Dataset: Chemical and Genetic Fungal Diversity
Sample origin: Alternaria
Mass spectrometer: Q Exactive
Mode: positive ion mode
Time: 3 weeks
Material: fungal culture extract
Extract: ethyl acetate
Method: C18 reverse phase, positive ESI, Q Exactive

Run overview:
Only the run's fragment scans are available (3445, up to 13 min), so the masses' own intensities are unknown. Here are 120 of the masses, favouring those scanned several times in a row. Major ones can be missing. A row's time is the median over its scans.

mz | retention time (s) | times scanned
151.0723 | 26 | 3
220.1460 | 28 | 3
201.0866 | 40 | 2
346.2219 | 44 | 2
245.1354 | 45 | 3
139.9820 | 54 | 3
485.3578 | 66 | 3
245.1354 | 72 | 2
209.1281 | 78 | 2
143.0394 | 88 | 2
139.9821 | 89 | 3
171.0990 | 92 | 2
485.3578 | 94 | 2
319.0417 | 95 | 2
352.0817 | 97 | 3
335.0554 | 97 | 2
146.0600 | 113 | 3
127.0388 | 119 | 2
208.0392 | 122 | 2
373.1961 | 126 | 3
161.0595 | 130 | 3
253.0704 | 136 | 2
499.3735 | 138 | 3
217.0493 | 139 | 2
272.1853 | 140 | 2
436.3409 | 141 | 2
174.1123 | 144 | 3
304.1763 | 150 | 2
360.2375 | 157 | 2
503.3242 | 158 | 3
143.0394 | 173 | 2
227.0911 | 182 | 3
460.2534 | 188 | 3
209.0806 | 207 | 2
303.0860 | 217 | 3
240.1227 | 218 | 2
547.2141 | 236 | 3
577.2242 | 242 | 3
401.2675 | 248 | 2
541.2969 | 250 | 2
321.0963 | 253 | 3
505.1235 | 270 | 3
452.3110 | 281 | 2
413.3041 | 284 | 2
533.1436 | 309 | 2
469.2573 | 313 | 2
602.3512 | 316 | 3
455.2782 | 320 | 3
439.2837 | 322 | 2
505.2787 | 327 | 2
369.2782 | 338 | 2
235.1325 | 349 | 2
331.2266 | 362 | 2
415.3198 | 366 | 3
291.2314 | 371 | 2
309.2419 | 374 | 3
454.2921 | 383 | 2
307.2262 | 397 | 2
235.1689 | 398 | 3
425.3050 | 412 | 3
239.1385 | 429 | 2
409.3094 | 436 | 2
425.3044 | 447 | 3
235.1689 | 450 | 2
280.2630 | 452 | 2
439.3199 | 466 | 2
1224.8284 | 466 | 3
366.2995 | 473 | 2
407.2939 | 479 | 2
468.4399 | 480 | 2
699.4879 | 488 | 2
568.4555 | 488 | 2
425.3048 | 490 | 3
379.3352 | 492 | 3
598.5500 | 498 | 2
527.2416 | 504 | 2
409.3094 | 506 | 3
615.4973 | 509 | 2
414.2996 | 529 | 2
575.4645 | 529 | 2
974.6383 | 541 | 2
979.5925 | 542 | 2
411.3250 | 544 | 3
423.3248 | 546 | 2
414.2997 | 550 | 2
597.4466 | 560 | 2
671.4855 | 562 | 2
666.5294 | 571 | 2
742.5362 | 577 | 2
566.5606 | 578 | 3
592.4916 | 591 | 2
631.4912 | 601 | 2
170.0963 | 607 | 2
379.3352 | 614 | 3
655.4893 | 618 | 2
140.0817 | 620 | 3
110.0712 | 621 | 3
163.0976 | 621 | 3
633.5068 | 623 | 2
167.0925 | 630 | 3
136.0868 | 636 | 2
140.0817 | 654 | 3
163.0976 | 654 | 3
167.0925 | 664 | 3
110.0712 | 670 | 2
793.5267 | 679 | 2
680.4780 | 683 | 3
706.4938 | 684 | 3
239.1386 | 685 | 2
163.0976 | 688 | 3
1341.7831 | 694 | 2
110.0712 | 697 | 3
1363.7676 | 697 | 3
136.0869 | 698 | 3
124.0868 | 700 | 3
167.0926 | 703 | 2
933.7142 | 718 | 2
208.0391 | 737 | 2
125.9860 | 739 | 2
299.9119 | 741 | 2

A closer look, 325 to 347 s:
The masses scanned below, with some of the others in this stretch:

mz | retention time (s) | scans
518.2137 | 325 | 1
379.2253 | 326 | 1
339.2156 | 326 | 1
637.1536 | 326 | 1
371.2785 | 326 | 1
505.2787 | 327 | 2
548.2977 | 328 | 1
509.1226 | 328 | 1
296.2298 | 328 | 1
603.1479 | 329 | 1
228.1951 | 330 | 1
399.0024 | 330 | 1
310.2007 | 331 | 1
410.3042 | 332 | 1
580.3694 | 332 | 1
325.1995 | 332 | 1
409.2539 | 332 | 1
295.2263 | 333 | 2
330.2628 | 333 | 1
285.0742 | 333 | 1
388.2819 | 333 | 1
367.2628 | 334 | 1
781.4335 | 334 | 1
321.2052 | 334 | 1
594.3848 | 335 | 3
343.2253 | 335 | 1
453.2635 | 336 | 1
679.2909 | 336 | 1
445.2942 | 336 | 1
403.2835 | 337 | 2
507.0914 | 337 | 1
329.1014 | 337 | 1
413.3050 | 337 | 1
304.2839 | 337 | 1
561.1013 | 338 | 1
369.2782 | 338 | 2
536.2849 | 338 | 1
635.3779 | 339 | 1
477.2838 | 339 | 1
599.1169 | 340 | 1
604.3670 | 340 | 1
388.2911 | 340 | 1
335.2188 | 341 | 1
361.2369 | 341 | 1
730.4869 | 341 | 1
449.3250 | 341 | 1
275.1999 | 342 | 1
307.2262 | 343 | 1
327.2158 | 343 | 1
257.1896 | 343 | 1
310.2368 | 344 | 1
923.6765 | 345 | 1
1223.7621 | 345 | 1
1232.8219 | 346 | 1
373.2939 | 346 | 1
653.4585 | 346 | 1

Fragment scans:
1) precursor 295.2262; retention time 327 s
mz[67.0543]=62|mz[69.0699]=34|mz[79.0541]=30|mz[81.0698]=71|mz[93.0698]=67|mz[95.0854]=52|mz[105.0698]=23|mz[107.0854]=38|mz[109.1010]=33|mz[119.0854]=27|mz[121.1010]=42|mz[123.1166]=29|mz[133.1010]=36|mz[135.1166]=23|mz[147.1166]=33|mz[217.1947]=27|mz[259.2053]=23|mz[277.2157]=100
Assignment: Composition C18H31O3+; not identified further. Confidence 1.00.
Peak assignments:
67.0543 = C5H7+
69.0699 = C5H9+
79.0541 = C6H7+
81.0698 = C6H9+
93.0698 = C7H9+
95.0854 = C7H11+
105.0698 = C8H9+ (C10H22O3 lost)
107.0854 = C8H11+ (C10H20O3 lost)
109.1010 = C8H13+ (C10H18O3 lost)
119.0854 = C9H11+ (C9H20O3 lost)
123.1166 = C9H15+ (C9H16O3 lost)
133.1010 = C10H13+ (C8H18O3 lost)
135.1166 = C10H15+ (C8H16O3 lost)
147.1166 = C11H15+ (C7H16O3 lost)
217.1947 = C16H25+ (C2H6O3 lost)
259.2053 = C18H27O+ (2 H2O lost)
277.2157 = C18H29O2+ (H2O lost)

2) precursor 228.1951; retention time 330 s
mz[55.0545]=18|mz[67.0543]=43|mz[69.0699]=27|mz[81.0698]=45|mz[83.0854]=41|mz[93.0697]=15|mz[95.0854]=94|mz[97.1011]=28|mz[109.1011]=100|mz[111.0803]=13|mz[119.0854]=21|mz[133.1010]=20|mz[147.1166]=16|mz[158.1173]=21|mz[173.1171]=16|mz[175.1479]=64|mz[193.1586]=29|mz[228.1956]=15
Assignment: Composition C13H26NO2+; not identified further. Confidence 1.00.
Peak assignments:
55.0545 = C4H7+ (C9H19NO2 lost)
67.0543 = C5H7+ (C8H19NO2 lost)
69.0699 = C5H9+ (C8H17NO2 lost)
81.0698 = C6H9+ (C7H17NO2 lost)
83.0854 = C6H11+ (C7H15NO2 lost)
93.0697 = C7H9+
95.0854 = C7H11+ (C6H15NO2 lost)
97.1011 = C7H13+ (C6H13NO2 lost)
109.1011 = C8H13+ (C5H13NO2 lost)
111.0803 = C7H11O+ (C6H15NO lost)
119.0854 = C9H11+
133.1010 = C10H13+
147.1166 = C11H15+
158.1173 = C8H16NO2+ (C5H10 lost)
175.1479 = C13H19+ (2 H2O + NH3 lost)
193.1586 = C13H21O+ (H2O + NH3 lost)
228.1956 = C13H26NO2+ precursor

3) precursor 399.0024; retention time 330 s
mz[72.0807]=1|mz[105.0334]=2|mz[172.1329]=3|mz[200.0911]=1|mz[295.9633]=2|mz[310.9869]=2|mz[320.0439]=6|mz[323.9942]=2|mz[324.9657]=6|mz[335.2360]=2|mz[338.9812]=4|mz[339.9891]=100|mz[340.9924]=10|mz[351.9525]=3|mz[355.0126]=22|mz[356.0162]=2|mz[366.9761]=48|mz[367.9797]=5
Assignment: C17H13Cl2O7+; most likely C17H12Cl2O7 as [M+H]+. No structure assigned. Confidence 0.94.
Structure candidates for C17H12Cl2O7 [M+H]+, most likely first:
Geodin, COC(=O)C1=CC(=O)C=C(OC)C12Oc1c(Cl)c(C)c(Cl)c(O)c1C2=O (0.27)
COC(=O)C1=CC(=O)C=C(C)C12Oc1c(Cl)c(OC)c(Cl)c(O)c1C2=O (in silico) (0.04)
other (0.69)
Peak assignments:
324.9657 = C14H7Cl2O5+ (C3H6O2 lost)
338.9812 = C15H9Cl2O5+ (C2H4O2 lost)
339.9891 = C15H10Cl2O5+•
355.0126 = C16H13Cl2O5+ (CO2 lost)
366.9761 = C16H9Cl2O6+ (CH4O lost)

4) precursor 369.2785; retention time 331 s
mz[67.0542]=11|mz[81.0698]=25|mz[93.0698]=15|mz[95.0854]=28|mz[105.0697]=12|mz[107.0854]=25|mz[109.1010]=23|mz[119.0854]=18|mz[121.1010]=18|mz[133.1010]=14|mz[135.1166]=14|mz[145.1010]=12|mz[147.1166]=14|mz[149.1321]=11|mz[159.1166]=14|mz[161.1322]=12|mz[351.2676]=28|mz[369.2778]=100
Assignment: Composition C25H37O2+; not identified further. Confidence 1.00.
Peak assignments:
67.0542 = C5H7+
81.0698 = C6H9+
93.0698 = C7H9+
95.0854 = C7H11+
105.0697 = C8H9+
107.0854 = C8H11+
109.1010 = C8H13+
119.0854 = C9H11+
133.1010 = C10H13+
135.1166 = C10H15+
145.1010 = C11H13+
147.1166 = C11H15+
149.1321 = C11H17+
159.1166 = C12H15+
161.1322 = C12H17+
351.2676 = C25H35O+ (H2O lost)
369.2778 = C25H37O2+ precursor

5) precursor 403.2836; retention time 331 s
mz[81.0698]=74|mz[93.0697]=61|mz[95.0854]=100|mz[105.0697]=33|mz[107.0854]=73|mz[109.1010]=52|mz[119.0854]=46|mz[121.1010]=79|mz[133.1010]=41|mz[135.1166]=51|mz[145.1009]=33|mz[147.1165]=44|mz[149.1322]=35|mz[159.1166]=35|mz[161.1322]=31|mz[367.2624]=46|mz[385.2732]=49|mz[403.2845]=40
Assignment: Tentatively terpestacin, CC1=CCC2(C)C(=O)C(O)=C(C(C)CO)C2CC=C(C)C(O)CCC(C)=CCC1 (C25H38O4, [M+H]+). Confidence 0.51.
Structure candidates for C25H38O4 [M+H]+, most likely first:
terpestacin, CC1=CCC2(C)C(=O)C(O)=C(C(C)CO)C2CC=C(C)C(O)CCC(C)=CCC1 (0.51)
other (0.49)
Peak assignments:
81.0698 = C6H9+
93.0697 = C7H9+
95.0854 = C7H11+
105.0697 = C8H9+
107.0854 = C8H11+
109.1010 = C8H13+
119.0854 = C9H11+
133.1010 = C10H13+
135.1166 = C10H15+
145.1009 = C11H13+
147.1165 = C11H15+
149.1322 = C11H17+
159.1166 = C12H15+
161.1322 = C12H17+
367.2624 = C25H35O2+ (2 H2O lost)
385.2732 = C25H37O3+ (H2O lost)
403.2845 = C25H39O4+ precursor

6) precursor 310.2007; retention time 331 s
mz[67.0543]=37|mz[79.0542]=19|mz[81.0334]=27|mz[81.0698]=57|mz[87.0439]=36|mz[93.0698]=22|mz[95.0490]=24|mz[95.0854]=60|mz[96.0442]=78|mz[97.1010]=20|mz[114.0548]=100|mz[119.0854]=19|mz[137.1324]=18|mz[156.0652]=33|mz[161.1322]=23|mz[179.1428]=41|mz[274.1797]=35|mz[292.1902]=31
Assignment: Composition C17H28NO4+; not identified further. Confidence 1.00.
Peak assignments:
67.0543 = C5H7+
79.0542 = C6H7+
81.0334 = C5H5O+
81.0698 = C6H9+
87.0439 = C4H7O2+
93.0698 = C7H9+
95.0490 = C6H7O+
95.0854 = C7H11+
96.0442 = C5H6NO+
97.1010 = C7H13+
114.0548 = C5H8NO2+ (C12H20O2 lost)
119.0854 = C9H11+ (C8H17NO4 lost)
137.1324 = C10H17+ (C7H11NO4 lost)
156.0652 = C7H10NO3+ (C10H18O lost)
161.1322 = C12H17+ (C5H11NO4 lost)
179.1428 = C12H19O+ (C5H9NO3 lost)
274.1797 = C17H24NO2+ (2 H2O lost)
292.1902 = C17H26NO3+ (H2O lost)

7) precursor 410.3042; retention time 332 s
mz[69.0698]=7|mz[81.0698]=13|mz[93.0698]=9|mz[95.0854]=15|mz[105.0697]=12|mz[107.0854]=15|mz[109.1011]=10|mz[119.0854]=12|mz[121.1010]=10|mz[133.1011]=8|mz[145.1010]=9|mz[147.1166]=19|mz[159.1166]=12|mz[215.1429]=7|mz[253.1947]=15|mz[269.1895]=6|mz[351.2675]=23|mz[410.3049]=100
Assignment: Composition C27H40NO2+; not identified further. Confidence 0.93.
Peak assignments:
69.0698 = C5H9+
81.0698 = C6H9+
93.0698 = C7H9+
95.0854 = C7H11+
105.0697 = C8H9+
107.0854 = C8H11+
109.1011 = C8H13+
119.0854 = C9H11+
133.1011 = C10H13+
145.1010 = C11H13+
147.1166 = C11H15+
159.1166 = C12H15+
215.1429 = C15H19O+ (C12H21NO lost)
253.1947 = C19H25+ (C8H15NO2 lost)
269.1895 = C19H25O+ (C8H15NO lost)
351.2675 = C25H35O+ (C2H5NO lost)
410.3049 = C27H40NO2+ precursor

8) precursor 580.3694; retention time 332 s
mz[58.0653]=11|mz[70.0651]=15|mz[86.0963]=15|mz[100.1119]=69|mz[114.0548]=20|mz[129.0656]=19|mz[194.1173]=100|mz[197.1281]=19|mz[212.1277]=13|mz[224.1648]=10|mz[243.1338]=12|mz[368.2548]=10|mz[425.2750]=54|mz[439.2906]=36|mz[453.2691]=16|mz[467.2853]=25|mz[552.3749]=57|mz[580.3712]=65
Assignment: [M+H]+ of C29H49N5O7; probably destruxin B2, CC(C)CC1OC(=O)CCNC(=O)C(C)N(C)C(=O)C(C(C)C)N(C)C(=O)C(C(C)C)NC(=O)C2CCCN2C1=O or a near isomer. Confidence 0.78.
Peak assignments:
58.0653 = C3H8N+
70.0651 = C4H8N+
86.0963 = C5H12N+
100.1119 = C6H14N+
114.0548 = C5H8NO2+
129.0656 = C5H9N2O2+
194.1173 = C11H16NO2+
197.1281 = C10H17N2O2+
212.1277 = C11H18NO3+
224.1648 = C13H22NO2+
243.1338 = C11H19N2O4+
368.2548 = C19H34N3O4+
425.2750 = C21H37N4O5+ (C8H13NO2 lost)
439.2906 = C22H39N4O5+ (C7H11NO2 lost)
453.2691 = C22H37N4O6+ (C7H13NO lost)
467.2853 = C23H39N4O6+ (C6H11NO lost)
552.3749 = C28H50N5O6+ (CO lost)
580.3712 = C29H50N5O7+ precursor

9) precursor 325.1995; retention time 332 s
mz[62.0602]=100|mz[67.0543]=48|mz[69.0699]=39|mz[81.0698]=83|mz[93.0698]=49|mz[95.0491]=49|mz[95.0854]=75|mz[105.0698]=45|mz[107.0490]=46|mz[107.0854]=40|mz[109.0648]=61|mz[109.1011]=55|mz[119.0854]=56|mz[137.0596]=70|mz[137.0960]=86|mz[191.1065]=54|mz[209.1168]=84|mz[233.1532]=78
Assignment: Best ion formula, uncertain: C18H29O5+. Confidence 0.53.
Peak assignments:
67.0543 = C5H7+
69.0699 = C5H9+
81.0698 = C6H9+
93.0698 = C7H9+
95.0491 = C6H7O+
95.0854 = C7H11+
105.0698 = C8H9+
107.0490 = C7H7O+
107.0854 = C8H11+
109.0648 = C7H9O+
109.1011 = C8H13+
119.0854 = C9H11+
137.0596 = C8H9O2+ (C10H20O3 lost)
137.0960 = C9H13O+ (C9H16O4 lost)
191.1065 = C12H15O2+ (C6H14O3 lost)
209.1168 = C12H17O3+ (C6H12O2 lost)
233.1532 = C15H21O2+ (C3H8O3 lost)

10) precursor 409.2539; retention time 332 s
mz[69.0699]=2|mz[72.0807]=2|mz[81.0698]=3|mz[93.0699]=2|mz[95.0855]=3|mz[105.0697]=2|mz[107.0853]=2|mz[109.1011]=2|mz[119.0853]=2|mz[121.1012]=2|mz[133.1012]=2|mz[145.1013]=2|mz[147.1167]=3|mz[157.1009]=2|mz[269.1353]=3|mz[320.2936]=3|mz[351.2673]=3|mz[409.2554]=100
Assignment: Fragments with one fitting formula: 157.1009 C12H13+, 147.1167 C11H15+, 145.1013 C11H13+, 133.1012 C10H13+, 119.0853 C9H11+, 109.1011 C8H13+, 107.0853 C8H11+, 105.0697 C8H9+, 95.0855 C7H11+, 93.0699 C7H9+, 81.0698 C6H9+, 72.0807 C4H10N+, 69.0699 C5H9+.

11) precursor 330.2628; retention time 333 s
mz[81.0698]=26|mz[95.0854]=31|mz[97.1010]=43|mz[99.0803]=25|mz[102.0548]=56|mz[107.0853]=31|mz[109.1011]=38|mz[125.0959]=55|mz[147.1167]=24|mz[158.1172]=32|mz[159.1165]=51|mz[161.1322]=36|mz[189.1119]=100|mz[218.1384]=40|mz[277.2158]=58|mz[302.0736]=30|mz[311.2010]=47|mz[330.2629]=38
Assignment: Composition C18H36NO4+; not identified further. Confidence 0.97.
Peak assignments:
81.0698 = C6H9+
95.0854 = C7H11+
97.1010 = C7H13+
99.0803 = C6H11O+
107.0853 = C8H11+
109.1011 = C8H13+
125.0959 = C8H13O+
147.1167 = C11H15+
158.1172 = C8H16NO2+ (C10H20O2 lost)
159.1165 = C12H15+
161.1322 = C12H17+
189.1119 = C9H17O4+ (C9H19N lost)
218.1384 = C10H20NO4+ (C8H16 lost)
277.2158 = C18H29O2+ (2 H2O + NH3 lost)
330.2629 = C18H36NO4+ precursor

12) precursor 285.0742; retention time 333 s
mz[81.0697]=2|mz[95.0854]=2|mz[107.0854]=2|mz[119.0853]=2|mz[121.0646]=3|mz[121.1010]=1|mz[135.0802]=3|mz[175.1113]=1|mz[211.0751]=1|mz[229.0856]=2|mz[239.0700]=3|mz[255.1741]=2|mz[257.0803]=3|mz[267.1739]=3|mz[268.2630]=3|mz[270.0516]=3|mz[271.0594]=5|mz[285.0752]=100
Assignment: Mass differences fit CO to 257.0803, CH2O2 to 239.0700, C2H2O3 to 211.0751. Fragments with one fitting formula: 135.0802 C9H11O+, 121.0646 C8H9O+, 119.0853 C9H11+, 107.0854 C8H11+, 95.0854 C7H11+, 81.0697 C6H9+.

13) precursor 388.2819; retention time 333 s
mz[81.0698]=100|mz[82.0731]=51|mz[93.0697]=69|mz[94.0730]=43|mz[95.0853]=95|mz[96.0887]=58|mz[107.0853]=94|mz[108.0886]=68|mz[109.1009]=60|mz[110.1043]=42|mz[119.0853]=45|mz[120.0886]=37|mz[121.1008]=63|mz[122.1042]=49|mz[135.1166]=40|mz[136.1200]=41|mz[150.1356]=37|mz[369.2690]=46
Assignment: Fragments with one fitting formula: 135.1166 C10H15+, 119.0853 C9H11+, 109.1009 C8H13+, 107.0853 C8H11+, 95.0853 C7H11+, 93.0697 C7H9+, 81.0698 C6H9+.

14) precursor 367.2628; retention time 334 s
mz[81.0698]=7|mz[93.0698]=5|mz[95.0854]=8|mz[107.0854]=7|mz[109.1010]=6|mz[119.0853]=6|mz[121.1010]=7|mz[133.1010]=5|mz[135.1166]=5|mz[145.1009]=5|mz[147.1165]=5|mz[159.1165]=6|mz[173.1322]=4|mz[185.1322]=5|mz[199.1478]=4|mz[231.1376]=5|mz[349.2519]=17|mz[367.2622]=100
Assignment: Appears at about the same time as scan 5, and the two masses fit one molecule, C25H38O4, as [M+H]+ there and [M+H-2H2O]+ here. That would make the ion C25H35O2+.
Peak assignments:
81.0698 = C6H9+
93.0698 = C7H9+
95.0854 = C7H11+
107.0854 = C8H11+
109.1010 = C8H13+
119.0853 = C9H11+
133.1010 = C10H13+
135.1166 = C10H15+
145.1009 = C11H13+
147.1165 = C11H15+
159.1165 = C12H15+
173.1322 = C13H17+ (C12H18O2 lost)
185.1322 = C14H17+ (C11H18O2 lost)
199.1478 = C15H19+ (C10H16O2 lost)
231.1376 = C15H19O2+ (C10H16 lost)
349.2519 = C25H33O+ (H2O lost)
367.2622 = C25H35O2+ precursor

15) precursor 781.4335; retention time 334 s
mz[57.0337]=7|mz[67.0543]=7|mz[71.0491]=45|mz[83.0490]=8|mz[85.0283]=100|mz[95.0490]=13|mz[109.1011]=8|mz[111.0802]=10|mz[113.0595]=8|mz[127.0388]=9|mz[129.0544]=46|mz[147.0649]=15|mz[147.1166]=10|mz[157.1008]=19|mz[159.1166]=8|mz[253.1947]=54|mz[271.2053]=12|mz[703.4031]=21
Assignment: C41H65O14+; most likely C41H64O14 as [M+H]+. No structure assigned. Confidence 0.78.
Peak assignments:
57.0337 = C3H5O+
67.0543 = C5H7+
71.0491 = C4H7O+
83.0490 = C5H7O+
85.0283 = C4H5O2+
95.0490 = C6H7O+
109.1011 = C8H13+
111.0802 = C7H11O+
113.0595 = C6H9O2+
127.0388 = C6H7O3+
129.0544 = C6H9O3+
147.0649 = C6H11O4+
147.1166 = C11H15+
157.1008 = C12H13+
159.1166 = C12H15+
253.1947 = C19H25+
271.2053 = C19H27O+
703.4031 = C39H59O11+ (C2H6O3 lost)

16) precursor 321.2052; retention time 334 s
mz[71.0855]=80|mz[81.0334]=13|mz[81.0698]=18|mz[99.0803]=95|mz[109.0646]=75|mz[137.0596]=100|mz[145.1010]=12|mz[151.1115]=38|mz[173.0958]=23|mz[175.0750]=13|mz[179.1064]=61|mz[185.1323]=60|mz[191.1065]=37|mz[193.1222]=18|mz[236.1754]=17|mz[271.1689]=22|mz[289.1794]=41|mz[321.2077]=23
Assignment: Composition C19H29O4+; not identified further. Confidence 1.00.
Peak assignments:
71.0855 = C5H11+
81.0334 = C5H5O+
81.0698 = C6H9+
99.0803 = C6H11O+
109.0646 = C7H9O+
137.0596 = C8H9O2+ (C11H20O2 lost)
145.1010 = C11H13+ (C8H16O4 lost)
151.1115 = C10H15O+ (C9H14O3 lost)
173.0958 = C12H13O+ (C7H16O3 lost)
175.0750 = C11H11O2+ (C8H18O2 lost)
179.1064 = C11H15O2+ (C8H14O2 lost)
185.1323 = C14H17+ (C5H12O4 lost)
191.1065 = C12H15O2+ (C7H14O2 lost)
193.1222 = C12H17O2+ (C7H12O2 lost)
271.1689 = C18H23O2+
289.1794 = C18H25O3+ (CH4O lost)
321.2077 = C19H29O4+ precursor

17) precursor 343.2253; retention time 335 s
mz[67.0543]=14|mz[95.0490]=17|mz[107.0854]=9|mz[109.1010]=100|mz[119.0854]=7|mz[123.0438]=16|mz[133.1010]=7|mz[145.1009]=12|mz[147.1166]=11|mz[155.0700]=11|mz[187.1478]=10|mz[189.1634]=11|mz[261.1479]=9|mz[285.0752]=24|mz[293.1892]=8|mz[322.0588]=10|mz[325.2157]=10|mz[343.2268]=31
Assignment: Composition C22H31O3+; not identified further. Confidence 1.00.
Peak assignments:
67.0543 = C5H7+
95.0490 = C6H7O+
107.0854 = C8H11+
109.1010 = C8H13+
119.0854 = C9H11+
123.0438 = C7H7O2+
133.1010 = C10H13+
145.1009 = C11H13+ (C11H18O3 lost)
147.1166 = C11H15+ (C11H16O3 lost)
155.0700 = C8H11O3+ (C14H20 lost)
187.1478 = C14H19+ (C8H12O3 lost)
189.1634 = C14H21+ (C8H10O3 lost)
261.1479 = C16H21O3+ (C6H10 lost)
293.1892 = C21H25O+
325.2157 = C22H29O2+ (H2O lost)
343.2268 = C22H31O3+ precursor

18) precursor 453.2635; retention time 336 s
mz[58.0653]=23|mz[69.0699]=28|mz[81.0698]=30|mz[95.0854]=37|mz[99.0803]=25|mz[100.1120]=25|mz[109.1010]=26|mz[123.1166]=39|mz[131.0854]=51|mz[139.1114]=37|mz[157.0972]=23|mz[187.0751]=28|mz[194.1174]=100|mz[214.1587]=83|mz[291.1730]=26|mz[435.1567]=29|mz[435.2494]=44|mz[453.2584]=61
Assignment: Candidate ion formulas, none certain: C21H37N6O3S+ 0.42. Fragments with one fitting formula: 157.0972 C7H13N2O2+, 139.1114 C9H15O+, 131.0854 C10H11+, 123.1166 C9H15+, 109.1010 C8H13+, 100.1120 C6H14N+, 99.0803 C6H11O+, 95.0854 C7H11+, 81.0698 C6H9+, 69.0699 C5H9+, 58.0653 C3H8N+.

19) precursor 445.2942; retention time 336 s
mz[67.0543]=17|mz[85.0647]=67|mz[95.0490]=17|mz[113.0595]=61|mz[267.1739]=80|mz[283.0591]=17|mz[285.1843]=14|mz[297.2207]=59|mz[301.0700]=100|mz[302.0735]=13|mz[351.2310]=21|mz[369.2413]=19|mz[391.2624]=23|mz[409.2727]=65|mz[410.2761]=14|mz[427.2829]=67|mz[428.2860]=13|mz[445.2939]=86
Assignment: C27H41O5+; most likely C27H40O5 as [M+H]+. No structure assigned. Confidence 0.86.
Peak assignments:
67.0543 = C5H7+
85.0647 = C5H9O+
95.0490 = C6H7O+
113.0595 = C6H9O2+
267.1739 = C19H23O+ (C8H18O4 lost)
285.1843 = C19H25O2+ (C8H16O3 lost)
297.2207 = C21H29O+ (C6H12O4 lost)
351.2310 = C24H31O2+
369.2413 = C24H33O3+ (C3H8O2 lost)
391.2624 = C27H35O2+ (3 H2O lost)
409.2727 = C27H37O3+ (2 H2O lost)
427.2829 = C27H39O4+ (H2O lost)
445.2939 = C27H41O5+ precursor

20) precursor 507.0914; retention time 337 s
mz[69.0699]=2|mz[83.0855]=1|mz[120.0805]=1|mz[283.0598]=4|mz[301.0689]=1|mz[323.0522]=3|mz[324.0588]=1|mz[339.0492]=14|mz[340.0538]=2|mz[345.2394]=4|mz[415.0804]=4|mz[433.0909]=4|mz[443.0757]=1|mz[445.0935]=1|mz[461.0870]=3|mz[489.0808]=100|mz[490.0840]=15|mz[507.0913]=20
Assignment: Best ion formula, uncertain: C26H19O11+. Confidence 0.77.
Peak assignments:
339.0492 = C18H11O7+ (C8H8O4 lost)
415.0804 = C24H15O7+ (C2H4O4 lost)
433.0909 = C24H17O8+ (C2H2O3 lost)
489.0808 = C26H17O10+ (H2O lost)
507.0913 = C26H19O11+ precursor

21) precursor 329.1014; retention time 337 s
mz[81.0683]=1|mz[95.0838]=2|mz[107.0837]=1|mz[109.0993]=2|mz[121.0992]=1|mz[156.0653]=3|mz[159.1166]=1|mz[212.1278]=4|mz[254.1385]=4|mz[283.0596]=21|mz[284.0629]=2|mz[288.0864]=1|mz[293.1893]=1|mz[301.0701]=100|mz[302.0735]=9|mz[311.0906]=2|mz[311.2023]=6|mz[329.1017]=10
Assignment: C18H17O6+; most likely C18H16O6 as [M+H]+. No structure assigned. A better scan would help confirm this. Confidence 0.78.
Structure candidates for C18H16O6 [M+H]+, most likely first:
Sclerodin, Cc1cc(=O)c2c(O)oc(O)c3c(=O)c4c(c1c23)OC(C)C4(C)C (0.12)
other (0.88)
Peak assignments:
283.0596 = C16H11O5+ (C2H6O lost)
301.0701 = C16H13O6+ (C2H4 lost)
329.1017 = C18H17O6+ precursor

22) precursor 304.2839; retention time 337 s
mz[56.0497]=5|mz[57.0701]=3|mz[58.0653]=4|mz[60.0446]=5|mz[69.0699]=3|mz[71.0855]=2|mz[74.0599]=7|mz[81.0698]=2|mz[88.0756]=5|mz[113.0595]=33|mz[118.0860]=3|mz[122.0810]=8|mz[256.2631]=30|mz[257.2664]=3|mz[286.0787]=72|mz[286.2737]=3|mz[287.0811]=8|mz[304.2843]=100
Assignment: Composition C17H38NO3+; not identified further.

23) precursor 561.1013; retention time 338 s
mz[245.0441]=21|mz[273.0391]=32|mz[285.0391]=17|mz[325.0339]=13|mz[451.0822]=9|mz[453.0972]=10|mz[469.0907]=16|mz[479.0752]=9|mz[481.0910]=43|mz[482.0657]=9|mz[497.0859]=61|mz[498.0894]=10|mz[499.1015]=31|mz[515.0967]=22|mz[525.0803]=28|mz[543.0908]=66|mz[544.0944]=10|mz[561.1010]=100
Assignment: Composition C29H21O12+; not identified further. Confidence 0.99.
Peak assignments:
245.0441 = C13H9O5+
273.0391 = C14H9O6+
285.0391 = C15H9O6+
325.0339 = C17H9O7+
451.0822 = C27H15O7+ (C2H6O5 lost)
453.0972 = C27H17O7+ (C2H4O5 lost)
469.0907 = C27H17O8+ (C2H4O4 lost)
479.0752 = C28H15O8+
481.0910 = C28H17O8+ (CH4O4 lost)
497.0859 = C28H17O9+ (CH2O2 + H2O lost)
499.1015 = C28H19O9+ (CH2O3 lost)
515.0967 = C28H19O10+ (CH2O2 lost)
525.0803 = C29H17O10+ (2 H2O lost)
543.0908 = C29H19O11+ (H2O lost)
561.1010 = C29H21O12+ precursor

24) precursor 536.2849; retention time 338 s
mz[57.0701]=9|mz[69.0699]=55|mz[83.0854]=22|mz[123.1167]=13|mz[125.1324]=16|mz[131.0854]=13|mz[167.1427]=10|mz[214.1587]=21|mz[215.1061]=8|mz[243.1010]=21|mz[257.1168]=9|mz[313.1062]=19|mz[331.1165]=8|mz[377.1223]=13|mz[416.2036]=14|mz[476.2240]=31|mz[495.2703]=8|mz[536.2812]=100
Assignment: Fragments with one fitting formula: 167.1427 C11H19O+, 131.0854 C10H11+, 125.1324 C9H17+, 123.1167 C9H15+, 83.0854 C6H11+, 69.0699 C5H9+, 57.0701 C4H9+.

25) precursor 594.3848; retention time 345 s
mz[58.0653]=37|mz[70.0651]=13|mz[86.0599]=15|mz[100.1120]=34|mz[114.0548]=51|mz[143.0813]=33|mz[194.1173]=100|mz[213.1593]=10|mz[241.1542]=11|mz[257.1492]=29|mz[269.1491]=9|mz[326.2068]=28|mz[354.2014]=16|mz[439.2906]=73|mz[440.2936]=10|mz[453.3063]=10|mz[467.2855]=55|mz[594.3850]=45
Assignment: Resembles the [M+H]+ spectrum of cyclo[N(Me)Ala-bAla-D-OLeu-Pro-Ile-N(Me)Ile] (CCC(C)C1NC(=O)C2CCCN2C(=O)C(CC(C)C)OC(=O)CCNC(=O)C(C)N(C)C(=O)C(C(C)CC)N(C)C1=O, m/z 608.4018); the precursor differs by -CH2. So [M+H]+ of C30H51N5O7. The scaffold is a hypothesis.
Peak assignments:
58.0653 = C3H8N+
86.0599 = C4H8NO+
100.1120 = C6H14N+
114.0548 = C5H8NO2+
143.0813 = C6H11N2O2+
194.1173 = C11H16NO2+
257.1492 = C12H21N2O4+
326.2068 = C16H28N3O4+
439.2906 = C22H39N4O5+ (C8H13NO2 lost)
453.3063 = C23H41N4O5+ (C7H11NO2 lost)
467.2855 = C23H39N4O6+ (C7H13NO lost)
594.3850 = C30H52N5O7+ precursor

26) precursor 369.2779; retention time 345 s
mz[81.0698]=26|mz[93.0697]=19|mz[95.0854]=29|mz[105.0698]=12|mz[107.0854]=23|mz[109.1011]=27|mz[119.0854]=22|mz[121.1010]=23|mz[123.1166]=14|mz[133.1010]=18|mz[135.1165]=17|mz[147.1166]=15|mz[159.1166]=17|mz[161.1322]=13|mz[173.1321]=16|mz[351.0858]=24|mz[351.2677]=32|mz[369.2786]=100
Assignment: Composition C25H37O2+; not identified further. Confidence 1.00.
Peak assignments:
81.0698 = C6H9+
93.0697 = C7H9+
95.0854 = C7H11+
105.0698 = C8H9+
107.0854 = C8H11+
109.1011 = C8H13+
119.0854 = C9H11+
123.1166 = C9H15+
133.1010 = C10H13+
135.1165 = C10H15+
147.1166 = C11H15+
159.1166 = C12H15+
161.1322 = C12H17+
173.1321 = C13H17+ (C12H20O2 lost)
351.2677 = C25H35O+ (H2O lost)
369.2786 = C25H37O2+ precursor

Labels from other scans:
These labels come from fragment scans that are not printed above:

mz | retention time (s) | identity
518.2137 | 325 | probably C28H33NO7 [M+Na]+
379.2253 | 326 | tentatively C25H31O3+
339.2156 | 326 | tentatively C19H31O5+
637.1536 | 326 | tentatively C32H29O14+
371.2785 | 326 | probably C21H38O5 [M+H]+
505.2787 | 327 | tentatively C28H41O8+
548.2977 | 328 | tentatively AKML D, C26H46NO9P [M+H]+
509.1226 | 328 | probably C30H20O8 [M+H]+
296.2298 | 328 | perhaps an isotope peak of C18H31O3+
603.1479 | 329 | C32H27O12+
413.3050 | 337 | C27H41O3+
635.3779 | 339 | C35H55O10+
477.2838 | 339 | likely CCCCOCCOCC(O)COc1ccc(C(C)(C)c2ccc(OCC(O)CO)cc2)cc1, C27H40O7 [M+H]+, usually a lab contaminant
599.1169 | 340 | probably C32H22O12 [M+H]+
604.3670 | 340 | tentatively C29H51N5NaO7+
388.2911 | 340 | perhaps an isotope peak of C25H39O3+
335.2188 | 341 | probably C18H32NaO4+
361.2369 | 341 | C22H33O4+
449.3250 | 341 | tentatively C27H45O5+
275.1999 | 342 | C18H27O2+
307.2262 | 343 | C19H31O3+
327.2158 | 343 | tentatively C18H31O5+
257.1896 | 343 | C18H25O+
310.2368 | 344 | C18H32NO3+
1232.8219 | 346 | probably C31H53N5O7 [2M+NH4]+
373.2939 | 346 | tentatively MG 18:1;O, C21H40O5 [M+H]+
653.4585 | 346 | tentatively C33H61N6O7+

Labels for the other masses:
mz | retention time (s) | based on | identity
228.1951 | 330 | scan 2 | C13H26NO2+
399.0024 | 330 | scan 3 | probably C17H12Cl2O7 [M+H]+
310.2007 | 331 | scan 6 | C17H28NO4+
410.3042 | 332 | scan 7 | C27H40NO2+
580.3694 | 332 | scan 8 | likely destruxin B2 or an isomer, C29H49N5O7 [M+H]+
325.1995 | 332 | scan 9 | tentatively C18H29O5+
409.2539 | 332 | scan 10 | no label
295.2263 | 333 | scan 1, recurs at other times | C18H31O3+ (perhaps background, or a peak's tail)
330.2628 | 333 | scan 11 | C18H36NO4+
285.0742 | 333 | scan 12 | no label
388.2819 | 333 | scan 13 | no label
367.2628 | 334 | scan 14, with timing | probably [M+H-2H2O]+ of the molecule that gives 403.2835 (tentatively terpestacin)
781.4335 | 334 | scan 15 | probably C41H64O14 [M+H]+
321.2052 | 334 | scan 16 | C19H29O4+
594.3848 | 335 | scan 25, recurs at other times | probably C30H51N5O7 [M+H]+ (perhaps background, or a peak's tail)
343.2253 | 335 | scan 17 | C22H31O3+
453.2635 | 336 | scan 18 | no label
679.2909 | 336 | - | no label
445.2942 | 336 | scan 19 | probably C27H40O5 [M+H]+
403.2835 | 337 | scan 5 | tentatively terpestacin, C25H38O4 [M+H]+
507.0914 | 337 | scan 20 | tentatively C26H19O11+
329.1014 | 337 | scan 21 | probably C18H16O6 [M+H]+
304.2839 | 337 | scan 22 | probably C17H38NO3+
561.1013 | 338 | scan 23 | C29H21O12+
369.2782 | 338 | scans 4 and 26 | C25H37O2+
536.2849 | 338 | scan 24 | no label
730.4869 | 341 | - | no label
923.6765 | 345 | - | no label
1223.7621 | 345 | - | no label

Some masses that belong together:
- At 337 s, 2 masses probably come from one molecule, tentatively terpestacin (C25H38O4): 403.2835 [M+H]+ and 367.2628 [M+H-2H2O]+.